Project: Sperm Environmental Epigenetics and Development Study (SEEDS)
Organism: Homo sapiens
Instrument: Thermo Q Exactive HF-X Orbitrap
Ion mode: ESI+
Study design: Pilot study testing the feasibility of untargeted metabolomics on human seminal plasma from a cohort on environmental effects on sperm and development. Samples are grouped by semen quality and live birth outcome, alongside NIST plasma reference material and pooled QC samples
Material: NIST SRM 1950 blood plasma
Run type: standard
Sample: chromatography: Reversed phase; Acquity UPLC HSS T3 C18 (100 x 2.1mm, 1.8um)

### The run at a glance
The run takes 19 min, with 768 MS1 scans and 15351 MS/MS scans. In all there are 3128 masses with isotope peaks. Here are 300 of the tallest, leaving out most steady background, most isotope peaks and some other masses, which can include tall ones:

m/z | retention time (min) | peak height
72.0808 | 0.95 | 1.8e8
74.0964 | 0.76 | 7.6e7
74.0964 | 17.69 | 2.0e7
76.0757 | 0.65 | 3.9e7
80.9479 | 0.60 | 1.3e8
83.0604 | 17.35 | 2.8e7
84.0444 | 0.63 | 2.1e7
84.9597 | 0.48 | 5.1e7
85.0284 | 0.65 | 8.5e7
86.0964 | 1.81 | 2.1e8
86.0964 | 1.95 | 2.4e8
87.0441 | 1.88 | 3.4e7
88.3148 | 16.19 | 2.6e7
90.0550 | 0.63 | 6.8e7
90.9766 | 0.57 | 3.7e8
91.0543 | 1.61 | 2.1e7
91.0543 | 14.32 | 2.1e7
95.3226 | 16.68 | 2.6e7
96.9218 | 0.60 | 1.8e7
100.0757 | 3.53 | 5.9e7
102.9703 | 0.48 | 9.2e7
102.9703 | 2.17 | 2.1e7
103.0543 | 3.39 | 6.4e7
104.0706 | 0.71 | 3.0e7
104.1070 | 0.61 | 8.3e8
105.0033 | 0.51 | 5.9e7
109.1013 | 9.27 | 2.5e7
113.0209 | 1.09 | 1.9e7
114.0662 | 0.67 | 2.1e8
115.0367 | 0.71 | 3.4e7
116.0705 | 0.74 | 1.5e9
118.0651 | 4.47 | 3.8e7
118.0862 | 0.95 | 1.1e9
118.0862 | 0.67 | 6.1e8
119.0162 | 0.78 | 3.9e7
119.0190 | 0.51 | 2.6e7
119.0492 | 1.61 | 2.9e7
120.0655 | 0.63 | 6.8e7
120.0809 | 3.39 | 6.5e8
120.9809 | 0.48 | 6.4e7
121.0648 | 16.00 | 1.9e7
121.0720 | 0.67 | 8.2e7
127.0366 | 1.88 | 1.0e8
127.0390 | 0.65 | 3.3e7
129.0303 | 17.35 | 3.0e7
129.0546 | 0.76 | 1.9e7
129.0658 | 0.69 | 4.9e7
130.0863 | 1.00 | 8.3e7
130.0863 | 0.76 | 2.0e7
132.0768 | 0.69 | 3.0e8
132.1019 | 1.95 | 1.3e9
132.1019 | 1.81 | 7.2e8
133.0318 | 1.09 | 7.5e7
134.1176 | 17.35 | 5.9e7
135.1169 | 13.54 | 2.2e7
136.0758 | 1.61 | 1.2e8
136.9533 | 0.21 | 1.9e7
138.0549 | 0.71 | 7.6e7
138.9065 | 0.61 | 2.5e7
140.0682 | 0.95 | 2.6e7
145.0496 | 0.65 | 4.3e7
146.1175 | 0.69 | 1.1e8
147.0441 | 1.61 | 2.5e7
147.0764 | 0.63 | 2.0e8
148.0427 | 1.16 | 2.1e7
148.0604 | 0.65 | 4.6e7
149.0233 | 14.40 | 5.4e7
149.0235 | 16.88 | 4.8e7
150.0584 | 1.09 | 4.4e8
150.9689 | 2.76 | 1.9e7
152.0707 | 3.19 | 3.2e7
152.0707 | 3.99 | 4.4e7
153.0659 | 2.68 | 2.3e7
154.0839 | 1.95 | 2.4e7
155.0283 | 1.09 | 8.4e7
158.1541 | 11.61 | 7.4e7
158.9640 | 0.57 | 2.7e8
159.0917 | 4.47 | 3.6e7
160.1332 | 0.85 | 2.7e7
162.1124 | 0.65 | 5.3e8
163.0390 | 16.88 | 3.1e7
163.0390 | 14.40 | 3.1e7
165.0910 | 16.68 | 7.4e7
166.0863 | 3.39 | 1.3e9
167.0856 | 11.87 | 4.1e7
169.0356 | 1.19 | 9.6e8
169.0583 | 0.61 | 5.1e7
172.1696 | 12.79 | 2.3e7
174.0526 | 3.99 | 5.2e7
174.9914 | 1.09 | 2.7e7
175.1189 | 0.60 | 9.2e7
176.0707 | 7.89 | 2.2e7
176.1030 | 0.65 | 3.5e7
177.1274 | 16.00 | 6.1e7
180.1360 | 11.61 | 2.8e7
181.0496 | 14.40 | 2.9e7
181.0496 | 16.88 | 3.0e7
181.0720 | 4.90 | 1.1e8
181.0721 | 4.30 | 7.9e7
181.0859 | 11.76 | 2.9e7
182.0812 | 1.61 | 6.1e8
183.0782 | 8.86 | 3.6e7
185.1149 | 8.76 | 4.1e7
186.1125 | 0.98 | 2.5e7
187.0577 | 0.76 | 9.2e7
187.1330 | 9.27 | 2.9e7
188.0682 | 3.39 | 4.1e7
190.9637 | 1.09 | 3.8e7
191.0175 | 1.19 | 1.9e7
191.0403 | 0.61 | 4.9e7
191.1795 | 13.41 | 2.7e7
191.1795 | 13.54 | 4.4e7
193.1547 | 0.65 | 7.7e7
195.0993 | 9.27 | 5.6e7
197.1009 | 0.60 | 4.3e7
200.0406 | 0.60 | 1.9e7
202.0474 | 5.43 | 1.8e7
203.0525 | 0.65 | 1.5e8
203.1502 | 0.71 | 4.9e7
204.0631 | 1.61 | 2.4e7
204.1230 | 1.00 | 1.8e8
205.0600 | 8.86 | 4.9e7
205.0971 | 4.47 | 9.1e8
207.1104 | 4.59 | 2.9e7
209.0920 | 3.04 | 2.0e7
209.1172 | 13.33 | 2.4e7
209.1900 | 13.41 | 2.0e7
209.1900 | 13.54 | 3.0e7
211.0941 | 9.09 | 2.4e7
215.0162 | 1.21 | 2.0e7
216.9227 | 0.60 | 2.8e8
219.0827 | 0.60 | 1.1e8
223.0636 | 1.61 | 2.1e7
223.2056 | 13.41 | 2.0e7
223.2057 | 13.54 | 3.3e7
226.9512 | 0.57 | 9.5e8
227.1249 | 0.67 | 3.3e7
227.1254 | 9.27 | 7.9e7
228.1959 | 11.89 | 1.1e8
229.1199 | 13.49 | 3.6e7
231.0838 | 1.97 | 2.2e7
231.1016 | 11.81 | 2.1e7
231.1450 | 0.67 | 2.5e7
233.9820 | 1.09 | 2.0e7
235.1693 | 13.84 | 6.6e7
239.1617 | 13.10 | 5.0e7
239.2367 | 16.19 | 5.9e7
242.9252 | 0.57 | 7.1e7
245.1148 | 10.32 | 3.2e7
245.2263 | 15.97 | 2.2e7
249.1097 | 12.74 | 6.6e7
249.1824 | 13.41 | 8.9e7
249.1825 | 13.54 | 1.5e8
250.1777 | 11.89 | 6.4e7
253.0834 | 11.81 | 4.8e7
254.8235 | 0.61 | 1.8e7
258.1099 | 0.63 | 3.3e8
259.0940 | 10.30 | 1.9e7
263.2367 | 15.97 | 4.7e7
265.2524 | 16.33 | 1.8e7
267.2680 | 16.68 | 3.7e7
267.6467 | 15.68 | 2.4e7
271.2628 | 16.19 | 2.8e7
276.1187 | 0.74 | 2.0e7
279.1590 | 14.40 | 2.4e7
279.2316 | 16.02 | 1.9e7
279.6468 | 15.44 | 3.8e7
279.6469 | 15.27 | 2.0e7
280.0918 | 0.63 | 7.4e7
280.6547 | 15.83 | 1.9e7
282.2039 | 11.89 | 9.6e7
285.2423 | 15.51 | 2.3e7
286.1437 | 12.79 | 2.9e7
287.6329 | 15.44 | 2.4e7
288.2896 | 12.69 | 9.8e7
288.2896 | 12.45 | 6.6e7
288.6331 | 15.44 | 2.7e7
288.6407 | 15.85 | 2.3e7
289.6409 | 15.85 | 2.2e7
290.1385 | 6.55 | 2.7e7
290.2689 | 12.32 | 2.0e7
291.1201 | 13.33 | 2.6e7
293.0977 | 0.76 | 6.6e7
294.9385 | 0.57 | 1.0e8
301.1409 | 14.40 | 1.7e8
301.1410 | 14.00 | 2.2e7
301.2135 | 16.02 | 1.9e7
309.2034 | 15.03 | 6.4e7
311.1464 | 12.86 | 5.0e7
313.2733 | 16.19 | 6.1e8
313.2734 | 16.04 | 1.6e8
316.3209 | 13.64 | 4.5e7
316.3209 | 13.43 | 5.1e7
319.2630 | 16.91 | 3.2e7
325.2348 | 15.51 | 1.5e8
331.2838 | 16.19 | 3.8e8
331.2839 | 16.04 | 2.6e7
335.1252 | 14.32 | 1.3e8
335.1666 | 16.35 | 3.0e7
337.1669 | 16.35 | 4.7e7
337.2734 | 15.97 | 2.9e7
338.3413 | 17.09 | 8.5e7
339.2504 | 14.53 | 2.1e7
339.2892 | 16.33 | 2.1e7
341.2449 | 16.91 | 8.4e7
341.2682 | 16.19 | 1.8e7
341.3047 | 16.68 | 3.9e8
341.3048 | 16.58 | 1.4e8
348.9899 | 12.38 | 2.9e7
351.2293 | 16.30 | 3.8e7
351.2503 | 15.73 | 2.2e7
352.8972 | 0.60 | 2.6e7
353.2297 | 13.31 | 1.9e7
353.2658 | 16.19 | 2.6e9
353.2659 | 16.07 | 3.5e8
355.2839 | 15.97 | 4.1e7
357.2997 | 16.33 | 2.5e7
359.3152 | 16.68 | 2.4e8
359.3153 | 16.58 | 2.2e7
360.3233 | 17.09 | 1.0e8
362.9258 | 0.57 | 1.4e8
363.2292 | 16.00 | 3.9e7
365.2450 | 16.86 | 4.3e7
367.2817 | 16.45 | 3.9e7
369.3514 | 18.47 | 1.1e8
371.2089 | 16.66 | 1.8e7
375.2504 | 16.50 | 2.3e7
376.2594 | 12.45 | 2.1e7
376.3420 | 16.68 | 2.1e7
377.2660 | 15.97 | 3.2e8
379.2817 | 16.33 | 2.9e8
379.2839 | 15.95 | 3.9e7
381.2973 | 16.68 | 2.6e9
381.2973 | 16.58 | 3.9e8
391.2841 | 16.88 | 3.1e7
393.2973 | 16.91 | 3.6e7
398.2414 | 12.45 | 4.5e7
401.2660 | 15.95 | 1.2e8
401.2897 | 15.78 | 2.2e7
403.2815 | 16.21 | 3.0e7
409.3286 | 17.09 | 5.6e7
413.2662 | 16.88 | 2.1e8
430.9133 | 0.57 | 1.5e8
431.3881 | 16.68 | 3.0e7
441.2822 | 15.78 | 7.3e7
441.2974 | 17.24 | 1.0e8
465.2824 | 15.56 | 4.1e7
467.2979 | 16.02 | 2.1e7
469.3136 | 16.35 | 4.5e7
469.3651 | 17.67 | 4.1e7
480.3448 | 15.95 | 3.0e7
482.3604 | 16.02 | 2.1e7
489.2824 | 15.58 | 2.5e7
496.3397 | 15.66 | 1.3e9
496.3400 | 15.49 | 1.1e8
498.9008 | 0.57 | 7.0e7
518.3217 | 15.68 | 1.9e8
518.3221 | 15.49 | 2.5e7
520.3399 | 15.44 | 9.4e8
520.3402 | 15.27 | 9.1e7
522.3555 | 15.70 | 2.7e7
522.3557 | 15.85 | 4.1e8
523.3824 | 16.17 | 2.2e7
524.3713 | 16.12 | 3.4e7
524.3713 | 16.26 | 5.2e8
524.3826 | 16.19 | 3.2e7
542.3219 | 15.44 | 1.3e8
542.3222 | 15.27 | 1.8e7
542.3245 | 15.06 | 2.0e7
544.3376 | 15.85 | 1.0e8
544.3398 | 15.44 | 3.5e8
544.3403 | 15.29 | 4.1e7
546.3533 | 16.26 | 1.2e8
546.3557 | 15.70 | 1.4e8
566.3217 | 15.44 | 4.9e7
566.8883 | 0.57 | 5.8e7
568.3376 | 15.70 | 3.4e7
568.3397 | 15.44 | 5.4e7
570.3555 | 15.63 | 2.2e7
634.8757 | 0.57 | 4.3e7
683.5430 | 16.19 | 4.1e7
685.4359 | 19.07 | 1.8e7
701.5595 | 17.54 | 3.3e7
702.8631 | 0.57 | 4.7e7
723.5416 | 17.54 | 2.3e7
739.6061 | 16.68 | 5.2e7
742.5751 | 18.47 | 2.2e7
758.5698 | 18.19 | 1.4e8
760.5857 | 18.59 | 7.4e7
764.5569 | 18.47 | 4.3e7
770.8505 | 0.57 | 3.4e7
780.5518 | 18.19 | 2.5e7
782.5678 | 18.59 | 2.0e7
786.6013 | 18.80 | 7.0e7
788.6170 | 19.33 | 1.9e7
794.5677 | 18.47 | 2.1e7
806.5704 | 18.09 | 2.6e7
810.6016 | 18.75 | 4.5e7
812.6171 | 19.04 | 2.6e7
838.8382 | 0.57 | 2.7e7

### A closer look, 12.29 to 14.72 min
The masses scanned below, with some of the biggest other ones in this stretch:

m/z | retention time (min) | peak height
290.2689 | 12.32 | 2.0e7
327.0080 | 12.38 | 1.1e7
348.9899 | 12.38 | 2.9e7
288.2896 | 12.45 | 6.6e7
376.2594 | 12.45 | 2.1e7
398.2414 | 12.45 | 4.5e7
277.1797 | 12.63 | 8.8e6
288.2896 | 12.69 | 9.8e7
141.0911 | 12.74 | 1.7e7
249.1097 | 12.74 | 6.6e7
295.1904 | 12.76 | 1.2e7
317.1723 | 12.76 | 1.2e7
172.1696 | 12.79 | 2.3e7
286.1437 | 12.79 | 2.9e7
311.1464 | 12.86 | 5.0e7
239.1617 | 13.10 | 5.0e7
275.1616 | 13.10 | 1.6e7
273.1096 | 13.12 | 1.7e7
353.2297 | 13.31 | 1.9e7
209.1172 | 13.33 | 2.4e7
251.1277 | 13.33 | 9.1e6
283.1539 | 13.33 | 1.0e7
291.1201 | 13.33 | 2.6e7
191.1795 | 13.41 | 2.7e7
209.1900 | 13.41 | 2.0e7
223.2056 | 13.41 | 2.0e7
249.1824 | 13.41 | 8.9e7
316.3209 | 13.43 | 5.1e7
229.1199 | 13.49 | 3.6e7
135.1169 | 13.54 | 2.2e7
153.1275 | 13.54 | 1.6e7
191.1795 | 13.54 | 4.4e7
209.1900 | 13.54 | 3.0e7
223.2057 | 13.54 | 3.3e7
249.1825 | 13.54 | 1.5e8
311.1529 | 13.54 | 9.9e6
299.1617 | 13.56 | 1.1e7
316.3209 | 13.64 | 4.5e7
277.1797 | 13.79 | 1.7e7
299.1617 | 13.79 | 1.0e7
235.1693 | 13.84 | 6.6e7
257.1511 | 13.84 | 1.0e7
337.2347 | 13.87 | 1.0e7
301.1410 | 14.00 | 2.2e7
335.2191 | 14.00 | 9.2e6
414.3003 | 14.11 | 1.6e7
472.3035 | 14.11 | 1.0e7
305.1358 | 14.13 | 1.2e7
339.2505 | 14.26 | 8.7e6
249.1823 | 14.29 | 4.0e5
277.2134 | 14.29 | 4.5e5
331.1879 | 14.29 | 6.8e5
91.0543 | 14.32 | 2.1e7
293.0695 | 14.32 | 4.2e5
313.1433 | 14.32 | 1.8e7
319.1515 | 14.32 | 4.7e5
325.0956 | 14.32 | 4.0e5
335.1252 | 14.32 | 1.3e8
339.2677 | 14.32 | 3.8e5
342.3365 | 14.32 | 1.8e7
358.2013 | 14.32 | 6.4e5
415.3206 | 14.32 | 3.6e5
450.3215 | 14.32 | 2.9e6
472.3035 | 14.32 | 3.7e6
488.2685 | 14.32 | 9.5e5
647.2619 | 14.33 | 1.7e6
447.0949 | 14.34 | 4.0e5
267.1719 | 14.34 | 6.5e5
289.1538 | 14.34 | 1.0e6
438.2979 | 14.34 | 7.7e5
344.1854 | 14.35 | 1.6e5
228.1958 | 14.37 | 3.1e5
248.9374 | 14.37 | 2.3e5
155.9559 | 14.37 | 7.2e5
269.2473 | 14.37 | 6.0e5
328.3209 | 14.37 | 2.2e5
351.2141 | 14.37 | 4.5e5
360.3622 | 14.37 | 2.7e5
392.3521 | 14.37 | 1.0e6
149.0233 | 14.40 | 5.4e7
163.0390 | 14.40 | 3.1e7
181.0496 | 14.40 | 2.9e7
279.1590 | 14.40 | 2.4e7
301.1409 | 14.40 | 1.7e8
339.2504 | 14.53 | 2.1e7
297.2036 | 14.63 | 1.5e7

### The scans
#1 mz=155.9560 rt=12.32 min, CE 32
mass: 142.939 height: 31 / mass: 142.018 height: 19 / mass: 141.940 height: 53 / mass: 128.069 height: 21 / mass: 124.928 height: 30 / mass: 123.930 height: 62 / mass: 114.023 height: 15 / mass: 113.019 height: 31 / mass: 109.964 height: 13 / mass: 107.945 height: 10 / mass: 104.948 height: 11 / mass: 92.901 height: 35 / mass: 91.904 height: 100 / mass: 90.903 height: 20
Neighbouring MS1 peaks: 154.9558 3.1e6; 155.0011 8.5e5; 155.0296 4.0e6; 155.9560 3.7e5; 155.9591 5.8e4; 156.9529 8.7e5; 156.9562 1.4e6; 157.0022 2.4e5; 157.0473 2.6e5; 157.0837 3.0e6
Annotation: Reads as inorganic or metal-containing ion. The spectrum may be mixed.

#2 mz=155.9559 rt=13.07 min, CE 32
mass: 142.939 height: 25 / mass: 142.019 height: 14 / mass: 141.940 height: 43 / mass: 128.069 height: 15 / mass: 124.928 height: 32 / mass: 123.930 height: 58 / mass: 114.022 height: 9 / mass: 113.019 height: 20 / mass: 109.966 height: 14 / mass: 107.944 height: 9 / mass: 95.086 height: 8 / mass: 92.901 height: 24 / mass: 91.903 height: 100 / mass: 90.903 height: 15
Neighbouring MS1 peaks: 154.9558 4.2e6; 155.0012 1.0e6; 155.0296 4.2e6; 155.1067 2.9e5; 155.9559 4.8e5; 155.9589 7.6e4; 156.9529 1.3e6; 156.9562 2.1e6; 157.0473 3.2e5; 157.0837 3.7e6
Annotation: Reads as inorganic or metal-containing ion. The spectrum may be mixed.

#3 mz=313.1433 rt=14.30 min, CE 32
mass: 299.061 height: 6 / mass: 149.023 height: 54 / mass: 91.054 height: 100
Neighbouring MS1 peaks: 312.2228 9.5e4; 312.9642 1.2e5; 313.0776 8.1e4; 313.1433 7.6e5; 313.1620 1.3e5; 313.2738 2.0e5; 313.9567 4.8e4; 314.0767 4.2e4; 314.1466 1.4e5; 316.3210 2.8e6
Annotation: [M+H]+ of C19H20O4; probably Benzyl butyl phthalate, CCCCOC(=O)c1ccccc1C(=O)OCc1ccccc1 or a near isomer. Likely class: Benzene and substituted derivatives.
Peak assignments: 149.023: C8H5O3+ | 91.054: C7H7+

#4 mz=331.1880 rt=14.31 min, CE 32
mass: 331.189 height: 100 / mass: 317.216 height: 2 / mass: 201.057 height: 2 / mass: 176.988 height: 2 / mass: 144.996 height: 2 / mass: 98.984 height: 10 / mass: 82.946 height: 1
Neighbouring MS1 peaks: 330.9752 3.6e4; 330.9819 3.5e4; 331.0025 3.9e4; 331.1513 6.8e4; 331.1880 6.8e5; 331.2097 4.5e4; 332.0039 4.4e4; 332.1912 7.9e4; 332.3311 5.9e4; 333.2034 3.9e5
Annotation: Composition C18H28NaO4+; not identified further. This scan alone may not settle the call.

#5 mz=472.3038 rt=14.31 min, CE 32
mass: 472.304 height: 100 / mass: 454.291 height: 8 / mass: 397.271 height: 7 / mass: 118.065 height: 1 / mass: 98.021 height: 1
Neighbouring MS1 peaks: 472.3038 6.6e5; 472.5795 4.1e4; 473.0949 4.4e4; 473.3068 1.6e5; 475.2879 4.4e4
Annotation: [M+Na]+ of C26H43NO5; best candidate, uncertain: glycodeoxycholic acid, CC(CCC(=O)NCC(=O)O)C1CCC2C3CCC4CC(O)CCC4(C)C3CC(O)C12C. Likely class: Steroids and steroid derivatives.
Peak assignments: 472.304: C26H43NNaO5+ precursor | 397.271: C24H38NaO3+ loss of C2H5NO2 | 118.065: C8H8N+ | 98.021: C2H5NNaO2+
Structure candidates for C26H43NO5 [M+Na]+, most likely first: 51% glycodeoxycholic acid, CC(CCC(=O)NCC(=O)O)C1CCC2C3CCC4CC(O)CCC4(C)C3CC(O)C12C | 5% CC(CCC(=O)NCC(=O)O)C1CCC2C3C(O)CC4CCCCC4(C)C3CC(O)C12C (in silico) | 4% Glycohyodeoxycholic acid, CC(CCC(=O)NCC(=O)O)C1CCC2C3CC(O)C4CC(O)CCC4(C)C3CCC12C | 40% other

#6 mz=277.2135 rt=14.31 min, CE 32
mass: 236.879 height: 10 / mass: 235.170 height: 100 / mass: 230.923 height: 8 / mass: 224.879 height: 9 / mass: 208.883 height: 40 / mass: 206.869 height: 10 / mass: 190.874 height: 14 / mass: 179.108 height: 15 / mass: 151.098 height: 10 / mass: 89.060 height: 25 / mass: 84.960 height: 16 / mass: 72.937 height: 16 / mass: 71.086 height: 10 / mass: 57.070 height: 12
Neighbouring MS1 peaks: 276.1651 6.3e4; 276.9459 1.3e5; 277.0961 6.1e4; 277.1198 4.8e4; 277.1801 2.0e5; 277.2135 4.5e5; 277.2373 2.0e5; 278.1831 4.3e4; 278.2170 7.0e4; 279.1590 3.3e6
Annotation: Ion formula probably C18H29O2+. The spectrum may be mixed.
Peak assignments: 235.170: C15H23O2+ loss of C3H6 | 71.086: C5H11+ | 57.070: C4H9+

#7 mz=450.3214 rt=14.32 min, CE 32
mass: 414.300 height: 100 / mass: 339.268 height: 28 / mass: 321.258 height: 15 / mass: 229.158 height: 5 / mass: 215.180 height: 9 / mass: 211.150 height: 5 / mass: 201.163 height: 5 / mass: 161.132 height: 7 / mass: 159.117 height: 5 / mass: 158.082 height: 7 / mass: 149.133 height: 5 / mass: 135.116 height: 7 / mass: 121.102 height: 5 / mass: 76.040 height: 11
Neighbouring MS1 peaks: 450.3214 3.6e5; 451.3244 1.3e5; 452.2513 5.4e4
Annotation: Comes out with scan 5, and together they fit one molecule, C26H43NO5, as [M+Na]+ there and [M+H]+ here. From this scan alone: Glycoursodeoxycholic acid, CC(CCC(=O)NCC(=O)O)C1CCC2C3C(O)CC4CC(O)CCC4(C)C3CCC12C or a close isomer (C26H43NO5, [M+H]+). Likely class: Steroids and steroid derivatives.
Peak assignments: 414.300: C26H40NO3+ loss of 2 H2O | 339.268: C24H35O+ | 321.258: C24H33+ | 229.158: C16H21O+ | 215.180: C16H23+ | 201.163: C15H21+ | 161.132: C12H17+ | 159.117: C12H15+ | 158.082: C7H12NO3+ | 149.133: C11H17+ | 135.116: C10H15+ | 121.102: C9H13+ | 76.040: C2H6NO2+

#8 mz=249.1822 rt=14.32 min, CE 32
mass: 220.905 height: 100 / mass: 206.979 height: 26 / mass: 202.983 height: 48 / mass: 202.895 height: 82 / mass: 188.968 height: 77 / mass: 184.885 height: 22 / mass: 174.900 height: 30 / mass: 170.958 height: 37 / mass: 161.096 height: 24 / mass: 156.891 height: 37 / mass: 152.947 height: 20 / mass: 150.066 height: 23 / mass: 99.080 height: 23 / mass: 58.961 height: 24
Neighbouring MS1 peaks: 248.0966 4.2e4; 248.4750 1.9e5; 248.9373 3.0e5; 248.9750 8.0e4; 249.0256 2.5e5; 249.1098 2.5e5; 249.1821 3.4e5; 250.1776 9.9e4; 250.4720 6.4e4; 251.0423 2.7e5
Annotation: Reads as inorganic or metal-containing ion. Possibly formed in the source. The spectrum may be mixed.

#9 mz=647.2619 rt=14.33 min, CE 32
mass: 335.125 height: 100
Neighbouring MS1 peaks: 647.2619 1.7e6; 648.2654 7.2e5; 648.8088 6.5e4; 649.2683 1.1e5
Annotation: Ion formula probably C38H40NaO8+. This scan alone may not settle the call.
Peak assignments: 335.125: C19H20NaO4+

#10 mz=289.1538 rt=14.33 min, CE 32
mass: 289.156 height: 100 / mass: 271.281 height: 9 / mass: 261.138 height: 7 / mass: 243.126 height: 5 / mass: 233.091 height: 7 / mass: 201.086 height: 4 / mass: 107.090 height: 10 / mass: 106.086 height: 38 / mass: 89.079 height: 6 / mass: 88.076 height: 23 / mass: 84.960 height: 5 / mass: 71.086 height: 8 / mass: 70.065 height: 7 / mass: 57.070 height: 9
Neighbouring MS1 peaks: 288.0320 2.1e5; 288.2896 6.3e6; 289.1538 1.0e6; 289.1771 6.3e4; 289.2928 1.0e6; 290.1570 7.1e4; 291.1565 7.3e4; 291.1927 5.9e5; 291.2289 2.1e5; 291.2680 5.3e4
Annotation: Fragments with one fitting formula: 106.086 C4H12NO2+, 88.076 C4H10NO+, 71.086 C5H11+, 70.065 C4H8N+, 57.070 C4H9+. Commonly read as 70.065 (proline immonium), though other structures fit. Formula: undetermined. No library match. The spectrum may be mixed.

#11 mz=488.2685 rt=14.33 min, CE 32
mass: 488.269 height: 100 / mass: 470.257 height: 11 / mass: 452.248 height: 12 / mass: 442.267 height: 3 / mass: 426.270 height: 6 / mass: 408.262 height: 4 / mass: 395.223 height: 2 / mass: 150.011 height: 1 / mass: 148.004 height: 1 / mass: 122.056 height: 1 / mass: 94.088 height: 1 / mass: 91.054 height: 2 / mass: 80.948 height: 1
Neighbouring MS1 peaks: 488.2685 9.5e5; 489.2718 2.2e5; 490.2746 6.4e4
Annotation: Losses from the precursor: H2O to 470.257, 2 H2O to 452.248. Fragments with one fitting formula: 91.054 C7H7+. Commonly read as 91.054 (benzyl or tropylium), though other structures fit. Formula: undetermined. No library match.

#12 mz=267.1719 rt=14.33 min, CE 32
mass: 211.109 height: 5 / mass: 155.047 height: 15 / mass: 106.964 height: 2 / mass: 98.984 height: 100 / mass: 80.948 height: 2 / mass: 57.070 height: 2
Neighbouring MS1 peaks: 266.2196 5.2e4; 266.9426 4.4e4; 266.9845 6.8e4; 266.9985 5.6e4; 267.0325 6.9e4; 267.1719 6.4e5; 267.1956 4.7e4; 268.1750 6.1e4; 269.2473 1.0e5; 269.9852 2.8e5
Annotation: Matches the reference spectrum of Tributyl phosphate. Formula C12H27O4P, ion [M+H]+, structure C(C)CCOP(=O)(OCCCC)OCCCC. Belongs to Organic acids and derivatives > Organic phosphoric acids and derivatives.
Peak assignments: 211.109: C8H20O4P+ loss of C4H8 | 155.047: C4H12O4P+ | 98.984: H4O4P+ | 57.070: C4H9+

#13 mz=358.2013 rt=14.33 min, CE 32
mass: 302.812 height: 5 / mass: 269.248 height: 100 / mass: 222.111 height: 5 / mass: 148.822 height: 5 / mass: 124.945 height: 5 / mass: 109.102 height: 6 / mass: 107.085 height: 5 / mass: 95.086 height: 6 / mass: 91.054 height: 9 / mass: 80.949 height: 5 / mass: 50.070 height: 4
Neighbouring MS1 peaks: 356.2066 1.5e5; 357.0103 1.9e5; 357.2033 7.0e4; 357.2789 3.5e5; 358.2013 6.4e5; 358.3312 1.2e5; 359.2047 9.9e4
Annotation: Fragments with one fitting formula: 109.102 C8H13+, 107.085 C8H11+, 95.086 C7H11+, 91.054 C7H7+. Formula: undetermined. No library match.

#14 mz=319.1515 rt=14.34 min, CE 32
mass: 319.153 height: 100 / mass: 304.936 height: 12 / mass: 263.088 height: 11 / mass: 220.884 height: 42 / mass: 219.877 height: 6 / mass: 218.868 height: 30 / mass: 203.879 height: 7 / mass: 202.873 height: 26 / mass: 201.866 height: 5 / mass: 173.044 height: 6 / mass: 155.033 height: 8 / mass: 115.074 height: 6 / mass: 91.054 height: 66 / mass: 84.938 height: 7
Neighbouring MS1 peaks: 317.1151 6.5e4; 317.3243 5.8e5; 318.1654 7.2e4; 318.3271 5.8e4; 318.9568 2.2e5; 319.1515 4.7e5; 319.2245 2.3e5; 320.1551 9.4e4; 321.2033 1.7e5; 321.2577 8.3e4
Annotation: Losses from the precursor: C4H8 to 263.088. Fragments with one fitting formula: 91.054 C7H7+. Commonly read as 91.054 (benzyl or tropylium), though other structures fit. Formula: undetermined. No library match.

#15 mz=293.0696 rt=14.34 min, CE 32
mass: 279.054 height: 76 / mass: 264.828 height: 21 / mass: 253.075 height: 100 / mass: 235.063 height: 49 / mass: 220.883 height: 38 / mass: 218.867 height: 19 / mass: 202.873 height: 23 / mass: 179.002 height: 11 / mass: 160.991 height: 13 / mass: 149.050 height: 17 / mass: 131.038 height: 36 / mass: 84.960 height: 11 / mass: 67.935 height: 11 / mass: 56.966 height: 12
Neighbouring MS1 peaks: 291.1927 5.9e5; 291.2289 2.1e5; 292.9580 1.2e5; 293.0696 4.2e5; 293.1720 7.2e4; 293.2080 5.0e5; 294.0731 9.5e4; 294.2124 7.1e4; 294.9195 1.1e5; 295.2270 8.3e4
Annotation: Formula: undetermined. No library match. The spectrum may be mixed.

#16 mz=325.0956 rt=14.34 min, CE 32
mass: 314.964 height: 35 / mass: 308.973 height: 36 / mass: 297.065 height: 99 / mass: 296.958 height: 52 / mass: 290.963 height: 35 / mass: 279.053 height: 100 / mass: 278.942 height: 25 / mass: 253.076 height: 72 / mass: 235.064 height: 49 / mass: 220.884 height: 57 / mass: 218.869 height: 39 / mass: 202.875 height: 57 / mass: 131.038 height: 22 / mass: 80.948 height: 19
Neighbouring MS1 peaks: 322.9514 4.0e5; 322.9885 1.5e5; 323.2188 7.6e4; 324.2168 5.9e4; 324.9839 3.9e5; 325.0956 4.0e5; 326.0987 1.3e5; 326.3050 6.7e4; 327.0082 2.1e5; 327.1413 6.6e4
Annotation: Losses from the precursor: C2H4 to 297.065, C2H6O to 279.053. Formula: undetermined. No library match.

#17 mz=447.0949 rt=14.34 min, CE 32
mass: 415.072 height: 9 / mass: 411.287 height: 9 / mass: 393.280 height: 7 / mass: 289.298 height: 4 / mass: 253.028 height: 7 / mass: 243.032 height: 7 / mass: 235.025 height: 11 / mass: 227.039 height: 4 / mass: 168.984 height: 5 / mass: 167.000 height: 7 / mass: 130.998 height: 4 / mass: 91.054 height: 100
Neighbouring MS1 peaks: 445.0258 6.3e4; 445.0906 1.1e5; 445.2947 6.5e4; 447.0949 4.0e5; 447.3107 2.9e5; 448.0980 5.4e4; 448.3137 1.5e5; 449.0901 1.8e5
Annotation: Fragments with one fitting formula: 91.054 C7H7+. Commonly read as 91.054 (benzyl or tropylium), though other structures fit. Candidate ion formulas, none certain: C12H24N4O10PS+, score 0.47. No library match.

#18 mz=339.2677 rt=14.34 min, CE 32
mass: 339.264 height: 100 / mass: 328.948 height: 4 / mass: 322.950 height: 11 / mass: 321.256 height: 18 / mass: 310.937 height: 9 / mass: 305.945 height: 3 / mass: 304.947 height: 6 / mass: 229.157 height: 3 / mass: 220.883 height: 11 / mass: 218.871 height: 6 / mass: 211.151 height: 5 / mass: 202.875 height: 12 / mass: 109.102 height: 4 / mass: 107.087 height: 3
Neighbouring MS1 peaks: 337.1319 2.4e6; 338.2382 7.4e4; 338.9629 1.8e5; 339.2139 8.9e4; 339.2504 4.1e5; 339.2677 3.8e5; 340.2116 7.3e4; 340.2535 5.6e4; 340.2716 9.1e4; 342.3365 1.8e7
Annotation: Appears at about the same time as scan 7, which has this ion among its fragments, so it may be a piece broken off in the ion source. Going by this scan only: Fragments with one fitting formula: 109.102 C8H13+. Formula: undetermined. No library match. The spectrum may be mixed.

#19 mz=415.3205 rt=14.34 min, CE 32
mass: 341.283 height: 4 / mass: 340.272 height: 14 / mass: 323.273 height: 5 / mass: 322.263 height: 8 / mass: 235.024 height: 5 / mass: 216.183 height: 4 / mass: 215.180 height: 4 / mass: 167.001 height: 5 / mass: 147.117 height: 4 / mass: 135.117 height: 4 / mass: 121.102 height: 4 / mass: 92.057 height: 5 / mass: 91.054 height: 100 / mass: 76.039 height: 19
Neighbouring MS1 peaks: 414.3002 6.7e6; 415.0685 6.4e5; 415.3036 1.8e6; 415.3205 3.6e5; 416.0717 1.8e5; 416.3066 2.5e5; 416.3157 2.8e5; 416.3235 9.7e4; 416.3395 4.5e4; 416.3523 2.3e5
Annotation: Fragments with one fitting formula: 91.054 C7H7+, 76.039 C2H6NO2+. Commonly read as 91.054 (benzyl or tropylium), though other structures fit. Formula: undetermined. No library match. The spectrum may be mixed.

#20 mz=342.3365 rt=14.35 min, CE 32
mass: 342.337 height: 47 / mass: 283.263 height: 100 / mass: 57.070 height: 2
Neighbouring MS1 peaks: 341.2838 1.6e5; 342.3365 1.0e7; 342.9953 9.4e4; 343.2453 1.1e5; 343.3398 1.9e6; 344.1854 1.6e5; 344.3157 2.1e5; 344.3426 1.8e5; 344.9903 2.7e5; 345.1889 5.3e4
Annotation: [M]+ of C21H44NO2; a weak lead is hexadecanoylcholine, CCCCCCCCCCCCCCCC(=O)OCC[N+](C)(C)C or something close to it. Likely class: Organonitrogen compounds.
Peak assignments: 342.337: C21H44NO2+ precursor | 283.263: C18H35O2+ loss of C3H9N
Structure candidates for C21H44NO2 [M]+, most likely first: 42% hexadecanoylcholine, CCCCCCCCCCCCCCCC(=O)OCC[N+](C)(C)C | 58% other

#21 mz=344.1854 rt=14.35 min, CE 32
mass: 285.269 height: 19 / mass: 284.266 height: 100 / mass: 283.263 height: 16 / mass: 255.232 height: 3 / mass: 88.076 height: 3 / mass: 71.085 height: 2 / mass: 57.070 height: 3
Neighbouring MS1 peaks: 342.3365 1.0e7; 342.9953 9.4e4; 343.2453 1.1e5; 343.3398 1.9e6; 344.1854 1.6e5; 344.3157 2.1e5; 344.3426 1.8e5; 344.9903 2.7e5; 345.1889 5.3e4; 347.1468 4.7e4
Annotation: Ion formula probably C20H26NO4+. Some main peaks are unassigned, so the spectrum may be mixed. The spectrum may be mixed.

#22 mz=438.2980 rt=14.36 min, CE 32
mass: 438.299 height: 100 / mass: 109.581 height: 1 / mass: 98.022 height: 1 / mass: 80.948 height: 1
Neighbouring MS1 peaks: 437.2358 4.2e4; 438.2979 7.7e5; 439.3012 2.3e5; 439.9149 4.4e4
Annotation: Composition C23H45KNO4+; not identified further. Another ion of the same compound would help confirm this.

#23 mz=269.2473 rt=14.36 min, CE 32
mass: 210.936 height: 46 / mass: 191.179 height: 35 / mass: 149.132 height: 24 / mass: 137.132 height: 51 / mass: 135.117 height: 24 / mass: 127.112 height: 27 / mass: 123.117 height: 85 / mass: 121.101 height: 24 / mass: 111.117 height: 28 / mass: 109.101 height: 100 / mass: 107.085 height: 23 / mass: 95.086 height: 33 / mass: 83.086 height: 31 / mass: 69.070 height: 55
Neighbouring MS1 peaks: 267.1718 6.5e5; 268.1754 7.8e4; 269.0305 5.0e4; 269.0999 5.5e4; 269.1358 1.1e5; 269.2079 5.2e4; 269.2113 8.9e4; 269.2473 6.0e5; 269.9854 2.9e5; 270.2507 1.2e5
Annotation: Ion C17H33O2+, likely [M+H]+ of C17H32O2; structure open. The spectrum may be mixed.
Peak assignments: 191.179: C14H23+ | 137.132: C10H17+ | 135.117: C10H15+ | 127.112: C8H15O+ | 123.117: C9H15+ | 121.101: C9H13+ | 111.117: C8H15+ | 109.101: C8H13+ | 107.085: C8H11+ | 95.086: C7H11+ | 83.086: C6H11+ | 69.070: C5H9+
Structure candidates for C17H32O2 [M+H]+, most likely first: 16% CC(O)CC1C(C)(O)CCC2C(C)(C)CCCC21C | 84% other

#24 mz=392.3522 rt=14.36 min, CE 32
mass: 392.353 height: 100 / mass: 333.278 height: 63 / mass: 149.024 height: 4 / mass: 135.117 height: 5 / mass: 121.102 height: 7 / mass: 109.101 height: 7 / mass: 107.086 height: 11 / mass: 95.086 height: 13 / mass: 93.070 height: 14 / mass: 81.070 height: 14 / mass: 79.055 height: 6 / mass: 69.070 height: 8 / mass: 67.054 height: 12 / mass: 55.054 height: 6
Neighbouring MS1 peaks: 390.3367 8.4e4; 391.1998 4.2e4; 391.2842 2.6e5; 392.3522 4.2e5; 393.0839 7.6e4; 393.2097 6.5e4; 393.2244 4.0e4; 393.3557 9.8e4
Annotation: Likely the lipid FA 20:3 ester of choline (C25H46NO2, [M]+).
Peak assignments: 392.353: C25H46NO2+ precursor | 333.278: C22H37O2+ loss of C3H9N | 135.117: C10H15+ | 121.102: C9H13+ | 109.101: C8H13+ | 107.086: C8H11+ | 95.086: C7H11+ | 93.070: C7H9+ | 81.070: C6H9+ | 79.055: C6H7+ | 69.070: C5H9+ | 67.054: C5H7+ | 55.054: C4H7+

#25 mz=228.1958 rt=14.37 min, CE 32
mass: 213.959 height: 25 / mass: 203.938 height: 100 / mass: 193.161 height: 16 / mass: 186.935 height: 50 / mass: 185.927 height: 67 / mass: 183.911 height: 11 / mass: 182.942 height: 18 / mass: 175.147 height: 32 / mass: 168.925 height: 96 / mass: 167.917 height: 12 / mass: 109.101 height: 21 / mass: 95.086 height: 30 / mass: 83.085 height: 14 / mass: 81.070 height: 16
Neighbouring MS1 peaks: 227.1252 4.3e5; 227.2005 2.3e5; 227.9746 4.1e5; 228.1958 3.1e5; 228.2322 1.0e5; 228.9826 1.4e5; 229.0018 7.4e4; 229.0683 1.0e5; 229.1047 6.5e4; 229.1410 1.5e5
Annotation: Ion formula probably C13H26NO2+. The call may need more than this one scan. Some main peaks are unassigned, so the spectrum may be mixed. The spectrum may be mixed.

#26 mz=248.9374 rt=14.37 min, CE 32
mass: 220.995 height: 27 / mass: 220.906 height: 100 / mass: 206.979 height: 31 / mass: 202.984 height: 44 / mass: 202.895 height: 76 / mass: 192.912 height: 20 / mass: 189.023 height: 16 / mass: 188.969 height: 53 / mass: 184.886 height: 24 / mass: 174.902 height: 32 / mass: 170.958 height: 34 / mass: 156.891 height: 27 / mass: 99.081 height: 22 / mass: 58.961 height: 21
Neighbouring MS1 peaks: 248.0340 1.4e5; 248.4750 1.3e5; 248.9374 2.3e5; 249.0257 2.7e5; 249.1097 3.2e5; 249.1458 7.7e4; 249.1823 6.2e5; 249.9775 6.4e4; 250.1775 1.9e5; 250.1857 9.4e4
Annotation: Reads as inorganic or metal-containing ion. The spectrum may be mixed.

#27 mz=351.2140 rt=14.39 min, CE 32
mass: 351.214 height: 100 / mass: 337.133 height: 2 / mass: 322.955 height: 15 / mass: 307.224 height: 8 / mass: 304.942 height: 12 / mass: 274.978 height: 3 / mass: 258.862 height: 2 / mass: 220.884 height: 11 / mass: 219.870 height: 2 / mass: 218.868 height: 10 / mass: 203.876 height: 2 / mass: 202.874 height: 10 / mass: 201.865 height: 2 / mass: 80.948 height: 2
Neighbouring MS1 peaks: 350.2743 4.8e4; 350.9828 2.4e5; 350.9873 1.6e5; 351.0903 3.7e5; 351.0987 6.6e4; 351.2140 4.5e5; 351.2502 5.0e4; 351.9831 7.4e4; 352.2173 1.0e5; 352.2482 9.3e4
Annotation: Composition C18H32NaO5+; not identified further. Another ion of the same compound would help confirm this. The spectrum may be mixed.

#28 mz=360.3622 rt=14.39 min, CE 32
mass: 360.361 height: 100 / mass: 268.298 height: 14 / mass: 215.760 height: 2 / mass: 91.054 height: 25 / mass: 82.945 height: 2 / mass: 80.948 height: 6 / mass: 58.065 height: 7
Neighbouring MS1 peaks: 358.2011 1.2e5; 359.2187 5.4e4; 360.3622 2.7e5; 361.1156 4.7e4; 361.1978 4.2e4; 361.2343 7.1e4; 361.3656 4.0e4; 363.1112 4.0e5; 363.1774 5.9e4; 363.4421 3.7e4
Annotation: Fragments with one fitting formula: 91.054 C7H7+, 58.065 C3H8N+. Commonly read as 91.054 (benzyl or tropylium), though other structures fit. Formula: undetermined. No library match.

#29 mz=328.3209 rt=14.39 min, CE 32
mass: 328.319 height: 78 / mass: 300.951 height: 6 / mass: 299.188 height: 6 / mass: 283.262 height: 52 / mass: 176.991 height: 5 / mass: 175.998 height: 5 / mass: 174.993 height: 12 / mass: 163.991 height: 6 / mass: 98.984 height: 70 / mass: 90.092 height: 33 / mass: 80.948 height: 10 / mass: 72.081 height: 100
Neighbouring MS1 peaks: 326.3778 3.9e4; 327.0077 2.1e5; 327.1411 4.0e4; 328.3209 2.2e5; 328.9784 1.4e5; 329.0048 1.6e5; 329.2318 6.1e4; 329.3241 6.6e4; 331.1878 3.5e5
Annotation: Losses from the precursor: C2H7N to 283.262. Fragments with one fitting formula: 90.092 C4H12NO+, 72.081 C4H10N+. Formula: undetermined. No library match. The spectrum may be mixed.

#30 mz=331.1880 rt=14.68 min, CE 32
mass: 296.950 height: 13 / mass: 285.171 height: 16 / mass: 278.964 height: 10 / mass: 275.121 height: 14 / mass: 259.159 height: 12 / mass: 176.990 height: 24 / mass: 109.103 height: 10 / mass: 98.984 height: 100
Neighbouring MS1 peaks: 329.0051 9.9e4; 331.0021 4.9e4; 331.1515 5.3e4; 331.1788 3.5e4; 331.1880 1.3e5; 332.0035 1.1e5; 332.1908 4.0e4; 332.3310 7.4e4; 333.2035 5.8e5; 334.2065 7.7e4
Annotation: Ion formula probably C18H28NaO4+. This scan alone may not settle the call. The spectrum may be mixed.

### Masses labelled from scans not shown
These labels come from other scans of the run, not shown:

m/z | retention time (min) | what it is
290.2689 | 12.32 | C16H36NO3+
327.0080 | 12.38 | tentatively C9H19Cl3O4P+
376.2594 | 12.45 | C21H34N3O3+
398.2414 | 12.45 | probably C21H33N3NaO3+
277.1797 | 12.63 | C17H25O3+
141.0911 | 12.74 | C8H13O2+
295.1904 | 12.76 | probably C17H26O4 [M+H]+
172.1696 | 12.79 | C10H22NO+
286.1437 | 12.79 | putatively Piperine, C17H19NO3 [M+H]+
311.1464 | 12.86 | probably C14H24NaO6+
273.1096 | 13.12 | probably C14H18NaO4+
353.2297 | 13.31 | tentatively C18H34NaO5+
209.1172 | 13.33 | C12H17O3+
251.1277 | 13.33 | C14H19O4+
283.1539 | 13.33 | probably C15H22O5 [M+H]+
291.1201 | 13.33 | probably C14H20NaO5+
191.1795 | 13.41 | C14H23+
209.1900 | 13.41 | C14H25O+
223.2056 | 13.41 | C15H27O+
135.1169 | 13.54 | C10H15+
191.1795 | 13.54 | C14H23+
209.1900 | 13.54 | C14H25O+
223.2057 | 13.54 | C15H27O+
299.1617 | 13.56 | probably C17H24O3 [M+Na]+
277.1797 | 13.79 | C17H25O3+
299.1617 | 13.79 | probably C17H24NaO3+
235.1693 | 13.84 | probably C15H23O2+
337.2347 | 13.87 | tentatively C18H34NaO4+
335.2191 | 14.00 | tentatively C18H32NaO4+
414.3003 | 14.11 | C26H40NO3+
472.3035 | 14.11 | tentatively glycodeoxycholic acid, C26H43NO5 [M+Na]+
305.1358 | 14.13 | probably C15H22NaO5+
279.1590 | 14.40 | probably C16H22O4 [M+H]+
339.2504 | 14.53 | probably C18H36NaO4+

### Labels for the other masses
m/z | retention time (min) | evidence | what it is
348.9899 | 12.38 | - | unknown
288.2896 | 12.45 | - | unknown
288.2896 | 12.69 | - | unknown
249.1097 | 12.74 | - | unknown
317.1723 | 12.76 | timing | probably [M+Na]+ of the molecule that gives 295.1904 (C17H26O4)
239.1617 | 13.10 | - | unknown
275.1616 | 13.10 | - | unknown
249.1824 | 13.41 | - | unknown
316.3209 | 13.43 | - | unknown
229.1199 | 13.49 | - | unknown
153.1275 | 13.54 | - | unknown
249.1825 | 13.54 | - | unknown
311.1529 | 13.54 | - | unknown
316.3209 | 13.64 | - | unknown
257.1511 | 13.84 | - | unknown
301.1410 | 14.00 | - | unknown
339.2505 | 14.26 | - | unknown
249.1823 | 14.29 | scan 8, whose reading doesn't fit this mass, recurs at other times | unknown (perhaps background, or a peak's tail)
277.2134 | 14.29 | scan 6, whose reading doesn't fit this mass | unknown
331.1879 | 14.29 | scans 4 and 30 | probably C18H28NaO4+
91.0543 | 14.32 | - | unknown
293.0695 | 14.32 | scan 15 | unknown
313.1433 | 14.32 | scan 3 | likely Benzyl butyl phthalate or an isomer, C19H20O4 [M+H]+, usually a lab contaminant
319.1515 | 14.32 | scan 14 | unknown
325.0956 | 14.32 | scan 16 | unknown
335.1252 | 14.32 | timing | probably [M+Na]+ of the molecule that gives 313.1433 (likely Benzyl butyl phthalate or an isomer), usually a lab contaminant
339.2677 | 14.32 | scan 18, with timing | probably an in-source fragment of the molecule that gives 450.3215 (Glycoursodeoxycholic acid or an isomer)
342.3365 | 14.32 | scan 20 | tentatively hexadecanoylcholine or an isomer, C21H44NO2 [M]+
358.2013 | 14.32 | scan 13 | unknown
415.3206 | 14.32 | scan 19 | unknown
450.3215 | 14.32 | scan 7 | Glycoursodeoxycholic acid or an isomer, C26H43NO5 [M+H]+
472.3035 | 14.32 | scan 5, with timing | tentatively glycodeoxycholic acid, C26H43NO5 [M+Na]+, though it may just be [M+Na]+ of the molecule that gives 450.3215 (Glycoursodeoxycholic acid or an isomer)
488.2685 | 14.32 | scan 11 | unknown
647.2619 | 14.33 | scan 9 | tentatively C38H40NaO8+
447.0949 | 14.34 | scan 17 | unknown
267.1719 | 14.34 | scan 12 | putatively Tributyl phosphate, C12H27O4P [M+H]+, usually a lab contaminant
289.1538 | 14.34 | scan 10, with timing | probably [M+Na]+ of the molecule that gives 267.1719 (putatively Tributyl phosphate), usually a lab contaminant
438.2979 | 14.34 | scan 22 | probably C23H45KNO4+
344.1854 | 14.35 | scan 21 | tentatively C20H26NO4+ (the spectrum may be mixed)
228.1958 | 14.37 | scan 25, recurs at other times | tentatively C13H26NO2+ (the spectrum may be mixed) (perhaps background, or a peak's tail)
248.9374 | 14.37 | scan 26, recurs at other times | probably an inorganic or metal-containing ion (perhaps background, or a peak's tail)
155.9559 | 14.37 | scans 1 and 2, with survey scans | probably an isotope peak of 153.9589
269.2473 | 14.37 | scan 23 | probably C17H32O2 [M+H]+ (the spectrum may be mixed)
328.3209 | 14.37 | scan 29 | unknown
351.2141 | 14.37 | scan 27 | probably C18H32NaO5+ (the spectrum may be mixed)
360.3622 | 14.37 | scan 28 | unknown
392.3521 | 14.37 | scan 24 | likely FA 20:3 ester of choline, C25H46NO2 [M]+
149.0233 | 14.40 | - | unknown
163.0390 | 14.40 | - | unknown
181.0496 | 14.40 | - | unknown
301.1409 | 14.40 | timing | probably [M+Na]+ of the molecule that gives 279.1590 (C16H22O4)
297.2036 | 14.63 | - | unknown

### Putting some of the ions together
- At 12.76 min, 2 masses probably come from one molecule, C17H26O4: 295.1904 [M+H]+ and 317.1723 [M+Na]+.
- At 14.32 min, 2 masses probably come from one molecule, likely Benzyl butyl phthalate or an isomer (C19H20O4), usually a lab contaminant: 313.1433 [M+H]+ and 335.1252 [M+Na]+.
- At 14.32 min, 2 masses probably come from one molecule, Glycoursodeoxycholic acid or an isomer (C26H43NO5): 450.3215 [M+H]+ and 339.2677 fragment.
- At 14.34 min, 2 masses probably come from one molecule, putatively Tributyl phosphate (C12H27O4P), usually a lab contaminant: 267.1719 [M+H]+ and 289.1538 [M+Na]+.
- At 14.40 min, 2 masses probably come from one molecule, C16H22O4: 279.1590 [M+H]+ and 301.1409 [M+Na]+.